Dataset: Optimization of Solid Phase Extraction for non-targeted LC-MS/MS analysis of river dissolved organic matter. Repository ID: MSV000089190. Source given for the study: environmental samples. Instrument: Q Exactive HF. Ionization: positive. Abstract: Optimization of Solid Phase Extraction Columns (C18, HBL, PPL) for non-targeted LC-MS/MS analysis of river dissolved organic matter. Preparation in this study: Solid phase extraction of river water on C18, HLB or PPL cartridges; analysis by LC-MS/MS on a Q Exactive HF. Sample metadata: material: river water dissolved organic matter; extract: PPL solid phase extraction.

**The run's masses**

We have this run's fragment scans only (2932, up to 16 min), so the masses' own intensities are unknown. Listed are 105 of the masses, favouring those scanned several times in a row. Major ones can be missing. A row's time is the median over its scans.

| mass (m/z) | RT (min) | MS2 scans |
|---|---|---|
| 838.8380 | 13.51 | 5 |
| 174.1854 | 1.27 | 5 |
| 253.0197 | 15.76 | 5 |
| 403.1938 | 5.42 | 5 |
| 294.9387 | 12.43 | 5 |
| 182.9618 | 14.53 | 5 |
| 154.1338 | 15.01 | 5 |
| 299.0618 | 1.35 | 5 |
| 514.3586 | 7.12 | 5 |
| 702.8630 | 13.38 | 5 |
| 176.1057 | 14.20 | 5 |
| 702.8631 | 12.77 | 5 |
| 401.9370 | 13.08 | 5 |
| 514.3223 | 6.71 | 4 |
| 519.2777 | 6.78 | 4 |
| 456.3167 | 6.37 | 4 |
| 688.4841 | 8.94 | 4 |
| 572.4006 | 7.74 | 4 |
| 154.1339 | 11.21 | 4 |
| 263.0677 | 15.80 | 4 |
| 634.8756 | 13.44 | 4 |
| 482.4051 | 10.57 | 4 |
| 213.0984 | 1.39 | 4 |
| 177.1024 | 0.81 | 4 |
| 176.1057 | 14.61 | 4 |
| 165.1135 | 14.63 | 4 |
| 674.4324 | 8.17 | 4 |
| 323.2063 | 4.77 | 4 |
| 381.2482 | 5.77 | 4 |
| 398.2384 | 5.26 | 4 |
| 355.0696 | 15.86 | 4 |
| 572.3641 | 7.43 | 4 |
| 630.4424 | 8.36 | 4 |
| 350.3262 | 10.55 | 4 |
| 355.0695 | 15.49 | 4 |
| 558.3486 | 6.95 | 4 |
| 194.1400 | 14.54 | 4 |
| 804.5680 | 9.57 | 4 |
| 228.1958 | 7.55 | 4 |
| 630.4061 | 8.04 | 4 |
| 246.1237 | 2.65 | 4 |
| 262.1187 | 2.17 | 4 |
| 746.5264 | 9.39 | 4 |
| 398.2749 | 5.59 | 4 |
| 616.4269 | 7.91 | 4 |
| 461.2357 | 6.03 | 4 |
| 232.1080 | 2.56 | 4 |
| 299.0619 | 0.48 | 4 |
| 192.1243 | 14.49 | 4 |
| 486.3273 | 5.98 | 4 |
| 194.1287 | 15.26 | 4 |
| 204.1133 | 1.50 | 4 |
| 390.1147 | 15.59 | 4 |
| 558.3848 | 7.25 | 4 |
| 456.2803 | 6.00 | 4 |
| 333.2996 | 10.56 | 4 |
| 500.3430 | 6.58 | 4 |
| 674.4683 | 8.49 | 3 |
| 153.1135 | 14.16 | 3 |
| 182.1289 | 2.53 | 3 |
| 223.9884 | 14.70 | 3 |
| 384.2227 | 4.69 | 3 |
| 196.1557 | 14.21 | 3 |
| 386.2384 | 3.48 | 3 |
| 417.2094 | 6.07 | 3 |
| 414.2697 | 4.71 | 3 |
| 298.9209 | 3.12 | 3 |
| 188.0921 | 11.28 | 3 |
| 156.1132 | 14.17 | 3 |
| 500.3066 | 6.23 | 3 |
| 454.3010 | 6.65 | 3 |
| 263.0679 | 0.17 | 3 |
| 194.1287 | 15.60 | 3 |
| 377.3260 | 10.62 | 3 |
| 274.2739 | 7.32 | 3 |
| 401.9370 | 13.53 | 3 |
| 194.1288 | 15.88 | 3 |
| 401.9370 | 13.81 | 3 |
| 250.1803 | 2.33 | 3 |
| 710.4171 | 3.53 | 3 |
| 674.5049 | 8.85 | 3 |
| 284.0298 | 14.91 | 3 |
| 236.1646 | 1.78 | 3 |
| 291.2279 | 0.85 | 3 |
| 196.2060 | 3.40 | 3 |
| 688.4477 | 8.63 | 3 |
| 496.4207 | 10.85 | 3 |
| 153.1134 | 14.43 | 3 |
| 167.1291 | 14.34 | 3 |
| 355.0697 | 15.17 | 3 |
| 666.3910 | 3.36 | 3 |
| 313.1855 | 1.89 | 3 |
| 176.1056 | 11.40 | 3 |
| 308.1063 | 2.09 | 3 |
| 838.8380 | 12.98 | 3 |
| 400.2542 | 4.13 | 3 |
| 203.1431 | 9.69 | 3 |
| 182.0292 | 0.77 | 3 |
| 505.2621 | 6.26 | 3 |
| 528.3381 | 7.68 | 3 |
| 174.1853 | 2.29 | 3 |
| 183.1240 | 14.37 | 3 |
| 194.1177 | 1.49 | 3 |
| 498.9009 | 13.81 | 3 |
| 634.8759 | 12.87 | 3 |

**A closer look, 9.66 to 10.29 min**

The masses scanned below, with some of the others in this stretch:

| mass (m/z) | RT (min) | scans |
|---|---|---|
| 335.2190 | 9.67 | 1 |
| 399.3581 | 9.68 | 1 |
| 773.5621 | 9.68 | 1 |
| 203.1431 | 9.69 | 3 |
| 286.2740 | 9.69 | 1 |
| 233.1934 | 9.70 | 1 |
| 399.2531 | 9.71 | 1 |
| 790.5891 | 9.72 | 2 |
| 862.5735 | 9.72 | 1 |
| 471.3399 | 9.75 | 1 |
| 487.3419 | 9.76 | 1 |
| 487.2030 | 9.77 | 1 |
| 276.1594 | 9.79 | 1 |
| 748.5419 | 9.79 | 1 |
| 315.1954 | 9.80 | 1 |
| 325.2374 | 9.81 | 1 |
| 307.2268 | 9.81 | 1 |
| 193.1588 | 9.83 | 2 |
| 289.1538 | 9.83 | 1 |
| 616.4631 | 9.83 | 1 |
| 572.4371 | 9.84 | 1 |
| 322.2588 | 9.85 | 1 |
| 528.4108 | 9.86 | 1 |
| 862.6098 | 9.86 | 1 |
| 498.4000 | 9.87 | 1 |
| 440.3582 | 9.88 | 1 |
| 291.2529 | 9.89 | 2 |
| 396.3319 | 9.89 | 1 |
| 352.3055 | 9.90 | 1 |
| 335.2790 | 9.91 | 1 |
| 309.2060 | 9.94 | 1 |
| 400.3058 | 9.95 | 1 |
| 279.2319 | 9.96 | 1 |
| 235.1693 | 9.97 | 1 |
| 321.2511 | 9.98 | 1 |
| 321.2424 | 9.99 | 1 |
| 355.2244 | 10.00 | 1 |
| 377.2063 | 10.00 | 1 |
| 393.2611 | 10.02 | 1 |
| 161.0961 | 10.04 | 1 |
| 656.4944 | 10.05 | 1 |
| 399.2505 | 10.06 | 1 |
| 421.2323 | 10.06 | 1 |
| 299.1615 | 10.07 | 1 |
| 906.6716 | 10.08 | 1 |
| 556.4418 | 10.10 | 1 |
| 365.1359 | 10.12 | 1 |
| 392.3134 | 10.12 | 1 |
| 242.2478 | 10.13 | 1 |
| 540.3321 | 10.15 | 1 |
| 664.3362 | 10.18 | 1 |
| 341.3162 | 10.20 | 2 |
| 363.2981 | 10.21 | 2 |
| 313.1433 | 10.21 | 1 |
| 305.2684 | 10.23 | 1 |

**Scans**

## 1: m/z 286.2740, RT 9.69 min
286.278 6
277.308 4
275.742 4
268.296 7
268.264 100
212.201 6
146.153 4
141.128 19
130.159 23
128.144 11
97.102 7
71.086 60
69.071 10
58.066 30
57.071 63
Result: Ion formula C17H36NO2+; adduct and structure open. Confidence 1.00.
Peaks: m/z 57.071 C4H9+; m/z 58.066 C3H8N+; m/z 69.071 C5H9+; m/z 71.086 C5H11+; m/z 97.102 C7H13+; m/z 128.144 C8H18N+; m/z 130.159 C8H20N+; m/z 141.128 C9H17O+; m/z 212.201 C13H26NO+ (C4H10O lost); m/z 268.264 C17H34NO+ (H2O lost)

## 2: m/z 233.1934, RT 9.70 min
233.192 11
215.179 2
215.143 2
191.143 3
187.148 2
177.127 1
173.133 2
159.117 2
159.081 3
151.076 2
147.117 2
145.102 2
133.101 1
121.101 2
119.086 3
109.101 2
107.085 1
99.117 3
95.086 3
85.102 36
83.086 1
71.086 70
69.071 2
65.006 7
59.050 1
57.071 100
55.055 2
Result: Ion C13H29OS+, likely [M+H]+ of C13H28OS; structure open. Confidence 0.96.
Chance of each structure for C13H28OS [M+H]+: 0.47 1-methylsulfinyldodecane, CCCCCCCCCCCCS(C)=O; 0.53 something else
Peaks: m/z 57.071 C4H9+; m/z 65.006 CH5OS+; m/z 71.086 C5H11+; m/z 85.102 C6H13+; m/z 233.192 precursor

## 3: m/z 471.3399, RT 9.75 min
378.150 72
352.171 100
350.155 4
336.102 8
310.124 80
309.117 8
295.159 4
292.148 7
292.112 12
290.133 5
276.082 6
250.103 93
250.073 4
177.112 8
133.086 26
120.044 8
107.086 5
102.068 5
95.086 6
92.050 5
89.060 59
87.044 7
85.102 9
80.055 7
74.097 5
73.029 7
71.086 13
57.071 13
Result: Small ions: 133.086 C6H13O3+, 120.044 C7H6NO+, 107.086 C8H11+, 95.086 C7H11+, 89.060 C4H9O2+, 87.044 C4H7O2+, 85.102 C6H13+, 73.029 C3H5O2+, 71.086 C5H11+.

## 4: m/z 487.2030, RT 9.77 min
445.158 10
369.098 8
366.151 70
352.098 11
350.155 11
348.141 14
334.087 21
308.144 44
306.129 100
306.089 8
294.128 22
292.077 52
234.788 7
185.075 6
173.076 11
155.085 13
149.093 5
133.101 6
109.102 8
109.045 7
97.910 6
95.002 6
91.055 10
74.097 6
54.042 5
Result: Ion C29H28FN2O4+, likely [M+H]+ of C29H27FN2O4; structure open. This scan alone may not settle the call. Confidence 0.81.
Chance of each structure for C29H27FN2O4 [M+H]+: 0.16 CC(C)c1c(C(=O)Nc2ccc(O)cc2)c(-c2ccccc2)c(-c2ccc(F)cc2)n1CCC(=O)O (in silico); 0.84 something else
Peaks: m/z 74.097 C4H12N+; m/z 109.045 C7H6F+; m/z 109.102 C8H13+; m/z 133.101 C10H13+; m/z 155.085 C12H11+; m/z 173.076 C12H10F+; m/z 308.144 C23H18N+; m/z 334.087 C20H13FNO3+; m/z 348.141 C22H19FNO2+; m/z 366.151 C22H21FNO3+

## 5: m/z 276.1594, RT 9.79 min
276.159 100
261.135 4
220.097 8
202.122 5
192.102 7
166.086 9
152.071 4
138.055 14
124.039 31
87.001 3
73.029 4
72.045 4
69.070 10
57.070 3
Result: Ion formula C16H22NO3+; adduct and structure open. Confidence 0.99.
Peaks: m/z 57.070 C4H9+; m/z 69.070 C5H9+; m/z 72.045 C3H6NO+; m/z 73.029 C3H5O2+; m/z 124.039 C6H6NO2+; m/z 138.055 C7H8NO2+; m/z 152.071 C8H10NO2+; m/z 166.086 C9H12NO2+; m/z 192.102 C11H14NO2+ (C5H8O lost); m/z 202.122 C13H16NO+ (C3H6O2 lost); m/z 220.097 C12H14NO3+ (C4H8 lost); m/z 261.135 C15H19NO3+•; m/z 276.159 precursor

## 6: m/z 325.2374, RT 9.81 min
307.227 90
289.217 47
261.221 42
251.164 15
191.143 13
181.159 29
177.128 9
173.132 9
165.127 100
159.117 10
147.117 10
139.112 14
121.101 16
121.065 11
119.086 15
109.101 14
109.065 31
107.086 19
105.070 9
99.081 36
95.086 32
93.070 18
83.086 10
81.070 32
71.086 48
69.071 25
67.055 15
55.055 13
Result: Ion C19H33O4+, likely [M+H]+ of C19H32O4; structure open. Confidence 0.94.
Peaks: m/z 55.055 C4H7+; m/z 67.055 C5H7+; m/z 69.071 C5H9+; m/z 71.086 C5H11+; m/z 81.070 C6H9+; m/z 83.086 C6H11+; m/z 93.070 C7H9+; m/z 95.086 C7H11+; m/z 99.081 C6H11O+; m/z 105.070 C8H9+; m/z 107.086 C8H11+; m/z 109.065 C7H9O+; m/z 109.101 C8H13+; m/z 119.086 C9H11+; m/z 121.065 C8H9O+; m/z 121.101 C9H13+; m/z 139.112 C9H15O+; m/z 147.117 C11H15+; m/z 159.117 C12H15+; m/z 165.127 C11H17O+; m/z 173.132 C13H17+; m/z 177.128 C12H17O+; m/z 181.159 C12H21O+; m/z 191.143 C13H19O+; m/z 251.164 C15H23O3+ (C4H10O lost); m/z 261.221 C18H29O+ (CH2O2 + H2O lost); m/z 289.217 C19H29O2+ (2 H2O lost); m/z 307.227 C19H31O3+ (H2O lost)

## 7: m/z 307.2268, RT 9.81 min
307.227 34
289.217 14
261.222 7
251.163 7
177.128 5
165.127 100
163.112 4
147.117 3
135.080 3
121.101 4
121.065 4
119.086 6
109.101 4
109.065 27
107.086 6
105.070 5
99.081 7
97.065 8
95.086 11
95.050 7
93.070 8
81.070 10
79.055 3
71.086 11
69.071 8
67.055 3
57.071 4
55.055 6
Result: Elutes with scan 6, and together they fit one molecule, C19H32O4, as [M+H]+ there and [M+H-H2O]+ here. That would make the ion C19H31O3+.
Peaks: m/z 55.055 C4H7+; m/z 57.071 C4H9+; m/z 69.071 C5H9+; m/z 71.086 C5H11+; m/z 81.070 C6H9+; m/z 93.070 C7H9+; m/z 95.050 C6H7O+; m/z 95.086 C7H11+; m/z 97.065 C6H9O+; m/z 99.081 C6H11O+; m/z 105.070 C8H9+; m/z 107.086 C8H11+; m/z 109.065 C7H9O+; m/z 109.101 C8H13+; m/z 119.086 C9H11+; m/z 121.065 C8H9O+; m/z 165.127 C11H17O+; m/z 177.128 C12H17O+; m/z 261.222 C18H29O+ (CH2O2 lost); m/z 289.217 C19H29O2+ (H2O lost); m/z 307.227 precursor

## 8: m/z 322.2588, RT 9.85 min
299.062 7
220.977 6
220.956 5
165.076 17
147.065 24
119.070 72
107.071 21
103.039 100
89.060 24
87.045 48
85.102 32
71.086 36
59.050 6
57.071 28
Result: Ion C16H36NO5+, likely [M+NH4]+ of C16H32O5; structure open. Confidence 0.95.
Chance of each structure for C16H32O5 [M+NH4]+: 0.13 2-[2-(2-decoxyethoxy)ethoxy]acetic acid, CCCCCCCCCCOCCOCCOCC(=O)O (in silico); 0.87 something else
Peaks: m/z 57.071 C4H9+; m/z 59.050 C3H7O+; m/z 71.086 C5H11+; m/z 85.102 C6H13+; m/z 87.045 C4H7O2+; m/z 89.060 C4H9O2+; m/z 103.039 C4H7O3+; m/z 107.071 C4H11O3+; m/z 119.070 C5H11O3+; m/z 147.065 C6H11O4+; m/z 165.076 C6H13O5+

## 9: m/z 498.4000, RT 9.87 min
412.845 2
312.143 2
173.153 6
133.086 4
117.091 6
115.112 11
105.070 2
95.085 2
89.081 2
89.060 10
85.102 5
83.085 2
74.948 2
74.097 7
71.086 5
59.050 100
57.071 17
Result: Ion C25H56NO8+, likely [M+NH4]+ of C25H52O8; structure open. Confidence 0.95. Class: Organooxygen compounds.
Chance of each structure for C25H52O8 [M+NH4]+: 0.36 CCCCOCC(C)OCC(C)OCC(C)OCC(C)OCC(C)OCC(C)OCC(C)O; 0.07 CCCCOC(C)COC(C)COC(C)COC(C)COC(C)COC(C)COC(C)CO; 0.05 CCC(C)OCC(C)OCC(C)OCC(C)OCC(C)OCC(C)OCC(C)OCC(C)O; 0.04 CC(C)COC(C)COC(C)COC(C)COC(C)COC(C)COC(C)COC(C)CO; 0.48 something else
Peaks: m/z 57.071 C4H9+; m/z 59.050 C3H7O+; m/z 71.086 C5H11+; m/z 85.102 C6H13+; m/z 89.060 C4H9O2+; m/z 115.112 C7H15O+; m/z 117.091 C6H13O2+; m/z 173.153 C10H21O2+

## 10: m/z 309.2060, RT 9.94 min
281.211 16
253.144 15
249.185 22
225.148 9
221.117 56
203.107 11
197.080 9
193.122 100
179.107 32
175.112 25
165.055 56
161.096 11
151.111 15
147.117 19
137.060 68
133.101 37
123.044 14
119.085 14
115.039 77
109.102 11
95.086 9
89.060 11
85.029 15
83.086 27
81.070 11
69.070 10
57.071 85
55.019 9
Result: Ion formula C18H29O4+; adduct and structure open. Confidence 1.00.
Peaks: m/z 55.019 C3H3O+; m/z 57.071 C4H9+; m/z 69.070 C5H9+; m/z 81.070 C6H9+; m/z 83.086 C6H11+; m/z 85.029 C4H5O2+; m/z 95.086 C7H11+; m/z 109.102 C8H13+; m/z 115.039 C5H7O3+; m/z 119.085 C9H11+; m/z 123.044 C7H7O2+; m/z 133.101 C10H13+; m/z 137.060 C8H9O2+; m/z 147.117 C11H15+; m/z 151.111 C10H15O+; m/z 161.096 C11H13O+; m/z 165.055 C9H9O3+; m/z 175.112 C12H15O+; m/z 179.107 C11H15O2+; m/z 193.122 C12H17O2+; m/z 197.080 C10H13O4+; m/z 221.117 C13H17O3+ (C5H12O lost); m/z 225.148 C13H21O3+ (C5H8O lost); m/z 249.185 C16H25O2+ (C2H4O2 lost); m/z 253.144 C14H21O4+ (C4H8 lost); m/z 281.211 C17H29O3+ (CO lost)

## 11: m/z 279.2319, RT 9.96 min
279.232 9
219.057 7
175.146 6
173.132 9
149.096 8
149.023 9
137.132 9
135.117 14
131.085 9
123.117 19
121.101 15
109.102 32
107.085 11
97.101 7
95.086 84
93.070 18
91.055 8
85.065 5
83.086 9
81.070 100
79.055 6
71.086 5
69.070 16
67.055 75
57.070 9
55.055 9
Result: Ion formula C18H31O2+; adduct and structure open. Confidence 1.00. Class: Fatty Acyls.
Peaks: m/z 55.055 C4H7+; m/z 57.070 C4H9+; m/z 67.055 C5H7+; m/z 69.070 C5H9+; m/z 71.086 C5H11+; m/z 79.055 C6H7+; m/z 81.070 C6H9+; m/z 83.086 C6H11+; m/z 85.065 C5H9O+; m/z 91.055 C7H7+; m/z 93.070 C7H9+; m/z 95.086 C7H11+; m/z 97.101 C7H13+; m/z 107.085 C8H11+; m/z 109.102 C8H13+; m/z 121.101 C9H13+; m/z 123.117 C9H15+; m/z 131.085 C10H11+; m/z 135.117 C10H15+; m/z 137.132 C10H17+; m/z 149.096 C10H13O+; m/z 279.232 precursor

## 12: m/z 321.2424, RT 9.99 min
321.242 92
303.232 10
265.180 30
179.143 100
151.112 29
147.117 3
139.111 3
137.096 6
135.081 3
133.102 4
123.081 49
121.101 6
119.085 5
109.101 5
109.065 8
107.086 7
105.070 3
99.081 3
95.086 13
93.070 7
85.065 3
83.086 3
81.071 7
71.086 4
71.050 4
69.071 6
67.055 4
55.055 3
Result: Ion formula C20H33O3+; adduct and structure open. Confidence 1.00.
Peaks: m/z 69.071 C5H9+; m/z 71.086 C5H11+; m/z 81.071 C6H9+; m/z 93.070 C7H9+; m/z 95.086 C7H11+; m/z 107.086 C8H11+; m/z 109.065 C7H9O+; m/z 109.101 C8H13+; m/z 119.085 C9H11+; m/z 121.101 C9H13+; m/z 123.081 C8H11O+; m/z 133.102 C10H13+; m/z 137.096 C9H13O+; m/z 151.112 C10H15O+; m/z 179.143 C12H19O+; m/z 265.180 C16H25O3+ (C4H8 lost); m/z 303.232 C20H31O2+ (H2O lost); m/z 321.242 precursor

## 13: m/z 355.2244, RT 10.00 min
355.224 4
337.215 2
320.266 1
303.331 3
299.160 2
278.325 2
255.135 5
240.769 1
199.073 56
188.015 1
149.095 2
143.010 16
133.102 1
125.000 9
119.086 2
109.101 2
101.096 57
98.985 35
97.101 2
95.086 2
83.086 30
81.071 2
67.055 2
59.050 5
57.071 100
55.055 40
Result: Ion C16H36O6P+, likely [M+H]+ of C16H35O6P; structure open. Confidence 0.94. Class: Organic phosphoric acids and derivatives.
Chance of each structure for C16H35O6P [M+H]+: 0.22 CCCCOCCOP(=O)(OCCCC)OCCOCCCC (in silico); 0.78 something else
Peaks: m/z 55.055 C4H7+; m/z 57.071 C4H9+; m/z 59.050 C3H7O+; m/z 83.086 C6H11+; m/z 98.985 H4O4P+; m/z 101.096 C6H13O+; m/z 125.000 C2H6O4P+; m/z 143.010 C2H8O5P+; m/z 199.073 C6H16O5P+; m/z 355.224 precursor

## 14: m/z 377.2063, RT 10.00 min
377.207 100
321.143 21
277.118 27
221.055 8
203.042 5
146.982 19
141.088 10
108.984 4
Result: Comes out with scan 13, and together they fit one molecule, C16H35O6P, as [M+H]+ there and [M+Na]+ here. The ion is then C16H35NaO6P+.
Chance of each structure for C16H35O6P [M+Na]+: 0.22 CCCCOCCOP(=O)(OCCCC)OCCOCCCC (in silico); 0.78 something else
Peaks: m/z 141.088 C6H14NaO2+; m/z 146.982 C2H5NaO4P+; m/z 221.055 C6H15NaO5P+; m/z 277.118 C10H23NaO5P+; m/z 321.143 C12H27NaO6P+ (C4H8 lost); m/z 377.207 precursor

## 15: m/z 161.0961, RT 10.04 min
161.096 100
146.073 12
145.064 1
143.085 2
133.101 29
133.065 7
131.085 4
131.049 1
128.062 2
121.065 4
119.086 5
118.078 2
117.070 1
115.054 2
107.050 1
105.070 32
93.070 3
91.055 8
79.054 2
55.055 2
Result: Ion formula C11H13O+; adduct and structure open. Confidence 1.00.
Peaks: m/z 55.055 C4H7+; m/z 79.054 C6H7+ (C5H6O lost); m/z 91.055 C7H7+ (C4H6O lost); m/z 93.070 C7H9+ (C4H4O lost); m/z 105.070 C8H9+ (C3H4O lost); m/z 107.050 C7H7O+ (C4H6 lost); m/z 115.054 C9H7+ (C2H6O lost); m/z 119.086 C9H11+ (C2H2O lost); m/z 121.065 C8H9O+ (C3H4 lost); m/z 131.085 C10H11+ (CH2O lost); m/z 133.065 C9H9O+ (C2H4 lost); m/z 133.101 C10H13+ (CO lost); m/z 143.085 C11H11+ (H2O lost); m/z 145.064 C10H9O+ (CH4 lost); m/z 146.073 C10H10O+•; m/z 161.096 precursor

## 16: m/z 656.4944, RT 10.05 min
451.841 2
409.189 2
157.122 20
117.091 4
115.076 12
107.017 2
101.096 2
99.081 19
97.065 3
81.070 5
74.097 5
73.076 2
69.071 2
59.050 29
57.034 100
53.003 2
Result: Ion C33H70NO11+, likely [M+NH4]+ of C33H66O11; structure open. Confidence 0.96. Class: Organooxygen compounds.
Chance of each structure for C33H66O11 [M+NH4]+: 0.10 C=CCOCC(C)OCC(C)OCC(C)OCC(C)OCC(C)OCC(C)OCC(C)OCC(C)OCC(C)OCC(C)O (in silico); 0.08 C=CCOC(C)COC(C)COC(C)COC(C)COC(C)COC(C)COC(C)COC(C)COC(C)COC(C)CO (in silico); 0.03 CCC(C)(C)C(=O)OCC(C)OCC(C)OCC(C)OCC(C)OCC(C)OCC(C)OCC(C)OCC(C)OCC(C)O; 0.03 C=CCOCCCOCCCOCCCOCCCOCCCOCCCOCCCOCCCOCCCOCC(C)O; 0.76 something else
Peaks: m/z 57.034 C3H5O+; m/z 59.050 C3H7O+; m/z 81.070 C6H9+; m/z 99.081 C6H11O+; m/z 115.076 C6H11O2+; m/z 157.122 C9H17O2+

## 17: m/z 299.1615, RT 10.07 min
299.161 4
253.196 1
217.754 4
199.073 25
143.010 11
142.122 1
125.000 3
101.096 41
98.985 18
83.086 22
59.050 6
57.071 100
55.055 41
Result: Level 2: Bis(2-butoxyethyl) hydrogen phosphate | C12H27O6P | [M+H]+ | C(CCC)OCCOP(=O)(O)OCCOCCCC.
Peaks: m/z 55.055 C4H7+; m/z 57.071 C4H9+; m/z 59.050 C3H7O+; m/z 83.086 C6H11+; m/z 98.985 H4O4P+; m/z 101.096 C6H13O+; m/z 143.010 C2H8O5P+; m/z 199.073 C6H16O5P+; m/z 299.161 precursor

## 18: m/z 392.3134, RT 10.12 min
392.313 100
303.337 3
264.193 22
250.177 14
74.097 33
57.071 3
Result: Ion formula C22H43NNaO3+; adduct and structure open. Another ion of the same compound would help confirm this. Confidence 0.98.
Peaks: m/z 57.071 C4H9+; m/z 74.097 C4H12N+; m/z 264.193 C14H27NNaO2+; m/z 392.313 precursor

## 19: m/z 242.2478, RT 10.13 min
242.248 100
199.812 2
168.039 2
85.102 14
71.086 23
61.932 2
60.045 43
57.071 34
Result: Ion C15H32NO+, likely [M+H]+ of C15H31NO; structure open. Confidence 0.98.
Chance of each structure for C15H31NO [M+H]+: 0.13 N-tridecan-2-ylacetamide, CCCCCCCCCCCC(C)NC(C)=O; 0.13 N-tridecylacetamide, CCCCCCCCCCCCCNC(C)=O; 0.05 6-Acetamidotridecane, CCCCCCCC(CCCCC)NC(C)=O; 0.69 something else
Peaks: m/z 57.071 C4H9+; m/z 60.045 C2H6NO+; m/z 71.086 C5H11+; m/z 85.102 C6H13+; m/z 242.248 precursor

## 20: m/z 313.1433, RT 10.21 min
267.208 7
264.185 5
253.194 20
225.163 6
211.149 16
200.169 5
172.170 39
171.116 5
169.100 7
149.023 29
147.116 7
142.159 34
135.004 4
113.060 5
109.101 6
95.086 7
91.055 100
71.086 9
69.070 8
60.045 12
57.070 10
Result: Ion C19H21O4+, likely [M+H]+ of C19H20O4; structure open. Confidence 0.91. Class: Benzene and substituted derivatives.
Peaks: m/z 57.070 C4H9+; m/z 69.070 C5H9+; m/z 71.086 C5H11+; m/z 91.055 C7H7+; m/z 95.086 C7H11+; m/z 109.101 C8H13+; m/z 113.060 C6H9O2+; m/z 147.116 C11H15+; m/z 149.023 C8H5O3+; m/z 171.116 C13H15+; m/z 211.149 C16H19+; m/z 225.163 C17H21+ (C2O4 lost)

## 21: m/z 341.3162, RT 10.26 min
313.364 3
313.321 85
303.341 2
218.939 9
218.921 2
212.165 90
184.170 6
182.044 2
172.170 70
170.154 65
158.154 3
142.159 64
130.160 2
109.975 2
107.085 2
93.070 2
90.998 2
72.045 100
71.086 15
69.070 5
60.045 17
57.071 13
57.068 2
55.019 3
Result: Ion C20H41N2O2+, likely [M+H]+ of C20H40N2O2; structure open. Confidence 0.92.
Peaks: m/z 57.071 C4H9+; m/z 60.045 C2H6NO+; m/z 69.070 C5H9+; m/z 71.086 C5H11+; m/z 72.045 C3H6NO+; m/z 142.159 C9H20N+; m/z 170.154 C10H20NO+; m/z 172.170 C10H22NO+; m/z 184.170 C11H22NO+; m/z 212.165 C12H22NO2+; m/z 313.321 C19H41N2O+ (CO lost)

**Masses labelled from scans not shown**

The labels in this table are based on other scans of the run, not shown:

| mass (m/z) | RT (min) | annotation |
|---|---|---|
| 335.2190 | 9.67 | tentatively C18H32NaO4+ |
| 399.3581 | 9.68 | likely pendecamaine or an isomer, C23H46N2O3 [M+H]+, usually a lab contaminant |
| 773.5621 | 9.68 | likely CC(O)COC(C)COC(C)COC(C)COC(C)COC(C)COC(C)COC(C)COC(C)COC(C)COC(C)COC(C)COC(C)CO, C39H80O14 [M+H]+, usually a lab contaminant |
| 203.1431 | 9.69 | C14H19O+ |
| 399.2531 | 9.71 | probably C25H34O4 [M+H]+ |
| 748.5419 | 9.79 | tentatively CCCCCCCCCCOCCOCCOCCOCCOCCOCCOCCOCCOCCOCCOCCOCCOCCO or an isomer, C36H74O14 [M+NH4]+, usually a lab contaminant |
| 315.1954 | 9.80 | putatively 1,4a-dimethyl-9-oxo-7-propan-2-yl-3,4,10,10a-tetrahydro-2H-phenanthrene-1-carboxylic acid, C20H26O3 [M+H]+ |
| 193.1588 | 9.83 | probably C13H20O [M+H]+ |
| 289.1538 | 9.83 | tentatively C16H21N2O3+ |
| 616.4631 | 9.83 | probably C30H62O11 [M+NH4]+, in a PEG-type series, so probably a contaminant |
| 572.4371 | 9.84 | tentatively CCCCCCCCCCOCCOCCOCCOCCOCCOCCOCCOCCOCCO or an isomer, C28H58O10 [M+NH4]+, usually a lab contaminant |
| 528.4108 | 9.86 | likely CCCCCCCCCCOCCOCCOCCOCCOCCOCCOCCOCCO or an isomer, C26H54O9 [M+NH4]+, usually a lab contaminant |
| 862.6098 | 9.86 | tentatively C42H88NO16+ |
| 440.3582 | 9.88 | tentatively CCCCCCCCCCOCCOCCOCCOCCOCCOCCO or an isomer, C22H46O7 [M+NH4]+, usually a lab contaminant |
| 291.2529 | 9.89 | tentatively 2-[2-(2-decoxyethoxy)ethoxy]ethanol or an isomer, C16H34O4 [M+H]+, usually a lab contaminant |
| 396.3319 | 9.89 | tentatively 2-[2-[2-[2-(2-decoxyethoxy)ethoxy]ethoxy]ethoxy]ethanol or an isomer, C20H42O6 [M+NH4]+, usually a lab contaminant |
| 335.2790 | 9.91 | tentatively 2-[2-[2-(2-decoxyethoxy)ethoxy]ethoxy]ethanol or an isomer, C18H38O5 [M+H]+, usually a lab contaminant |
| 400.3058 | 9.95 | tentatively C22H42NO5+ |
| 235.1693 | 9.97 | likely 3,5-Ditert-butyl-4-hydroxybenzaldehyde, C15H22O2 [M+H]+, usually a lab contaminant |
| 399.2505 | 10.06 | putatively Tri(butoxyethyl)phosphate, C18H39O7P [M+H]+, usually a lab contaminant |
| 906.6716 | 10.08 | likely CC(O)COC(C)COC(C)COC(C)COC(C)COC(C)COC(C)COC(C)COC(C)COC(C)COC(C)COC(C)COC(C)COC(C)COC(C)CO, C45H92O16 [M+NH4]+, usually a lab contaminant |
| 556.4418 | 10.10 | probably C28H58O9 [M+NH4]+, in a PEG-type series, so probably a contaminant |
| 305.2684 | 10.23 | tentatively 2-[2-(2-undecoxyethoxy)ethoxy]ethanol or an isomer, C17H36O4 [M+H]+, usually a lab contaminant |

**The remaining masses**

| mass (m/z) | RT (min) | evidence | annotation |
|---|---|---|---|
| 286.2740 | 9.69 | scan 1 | C17H36NO2+ |
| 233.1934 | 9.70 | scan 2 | probably C13H28OS [M+H]+ |
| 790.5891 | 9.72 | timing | probably [M+NH4]+ of the molecule that gives 773.5621 (C39H80O14), usually a lab contaminant |
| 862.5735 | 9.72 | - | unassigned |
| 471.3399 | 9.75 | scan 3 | unassigned |
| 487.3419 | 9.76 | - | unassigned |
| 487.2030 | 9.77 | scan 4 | probably C29H27FN2O4 [M+H]+ |
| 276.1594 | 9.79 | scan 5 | C16H22NO3+ |
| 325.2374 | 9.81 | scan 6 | probably C19H32O4 [M+H]+ |
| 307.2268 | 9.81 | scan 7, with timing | probably [M+H-H2O]+ of the molecule that gives 325.2374 (C19H32O4) |
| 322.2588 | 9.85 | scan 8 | probably C16H32O5 [M+NH4]+ |
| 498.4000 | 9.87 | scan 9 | probably C25H52O8 [M+NH4]+ |
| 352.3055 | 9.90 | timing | probably [M+NH4]+ of the molecule that gives 335.2790 (C18H38O5), usually a lab contaminant |
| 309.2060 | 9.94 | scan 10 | C18H29O4+ |
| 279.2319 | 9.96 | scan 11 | C18H31O2+ |
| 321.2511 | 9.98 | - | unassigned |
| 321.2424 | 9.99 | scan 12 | C20H33O3+ |
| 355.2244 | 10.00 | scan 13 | probably C16H35O6P [M+H]+ |
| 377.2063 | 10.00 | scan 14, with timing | probably [M+Na]+ of the molecule that gives 355.2244 (C16H35O6P) |
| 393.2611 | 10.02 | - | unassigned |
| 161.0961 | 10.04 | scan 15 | C11H13O+ |
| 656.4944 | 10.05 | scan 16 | probably C33H66O11 [M+NH4]+ |
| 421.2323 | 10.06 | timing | probably [M+Na]+ of the molecule that gives 399.2505 (putatively Tri(butoxyethyl)phosphate), usually a lab contaminant |
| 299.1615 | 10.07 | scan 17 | putatively Bis(2-butoxyethyl) hydrogen phosphate, C12H27O6P [M+H]+, usually a lab contaminant |
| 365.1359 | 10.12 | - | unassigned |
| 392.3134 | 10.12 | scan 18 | probably C22H43NNaO3+ |
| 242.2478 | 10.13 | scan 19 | probably C15H31NO [M+H]+ |
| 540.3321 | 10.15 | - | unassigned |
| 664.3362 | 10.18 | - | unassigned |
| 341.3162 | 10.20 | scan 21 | probably C20H40N2O2 [M+H]+ |
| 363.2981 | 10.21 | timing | probably [M+Na]+ of the molecule that gives 341.3162 (C20H40N2O2) |
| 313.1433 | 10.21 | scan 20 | probably C19H20O4 [M+H]+ |

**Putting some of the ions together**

- At 9.68 min, 2 masses probably come from one molecule, likely CC(O)COC(C)COC(C)COC(C)COC(C)COC(C)COC(C)COC(C)COC(C)COC(C)COC(C)COC(C)COC(C)CO (C39H80O14), usually a lab contaminant: 773.5621 [M+H]+ and 790.5891 [M+NH4]+.
- At 9.81 min, 2 masses probably come from one molecule, C19H32O4: 325.2374 [M+H]+ and 307.2268 [M+H-H2O]+.
- At 9.91 min, 2 masses probably come from one molecule, tentatively 2-[2-[2-(2-decoxyethoxy)ethoxy]ethoxy]ethanol or an isomer (C18H38O5), usually a lab contaminant: 335.2790 [M+H]+ and 352.3055 [M+NH4]+.
- At 10.00 min, 2 masses probably come from one molecule, C16H35O6P: 355.2244 [M+H]+ and 377.2063 [M+Na]+.
- At 10.06 min, 2 masses probably come from one molecule, putatively Tri(butoxyethyl)phosphate (C18H39O7P), usually a lab contaminant: 399.2505 [M+H]+ and 421.2323 [M+Na]+.
- At 10.20 min, 2 masses probably come from one molecule, C20H40N2O2: 341.3162 [M+H]+ and 363.2981 [M+Na]+.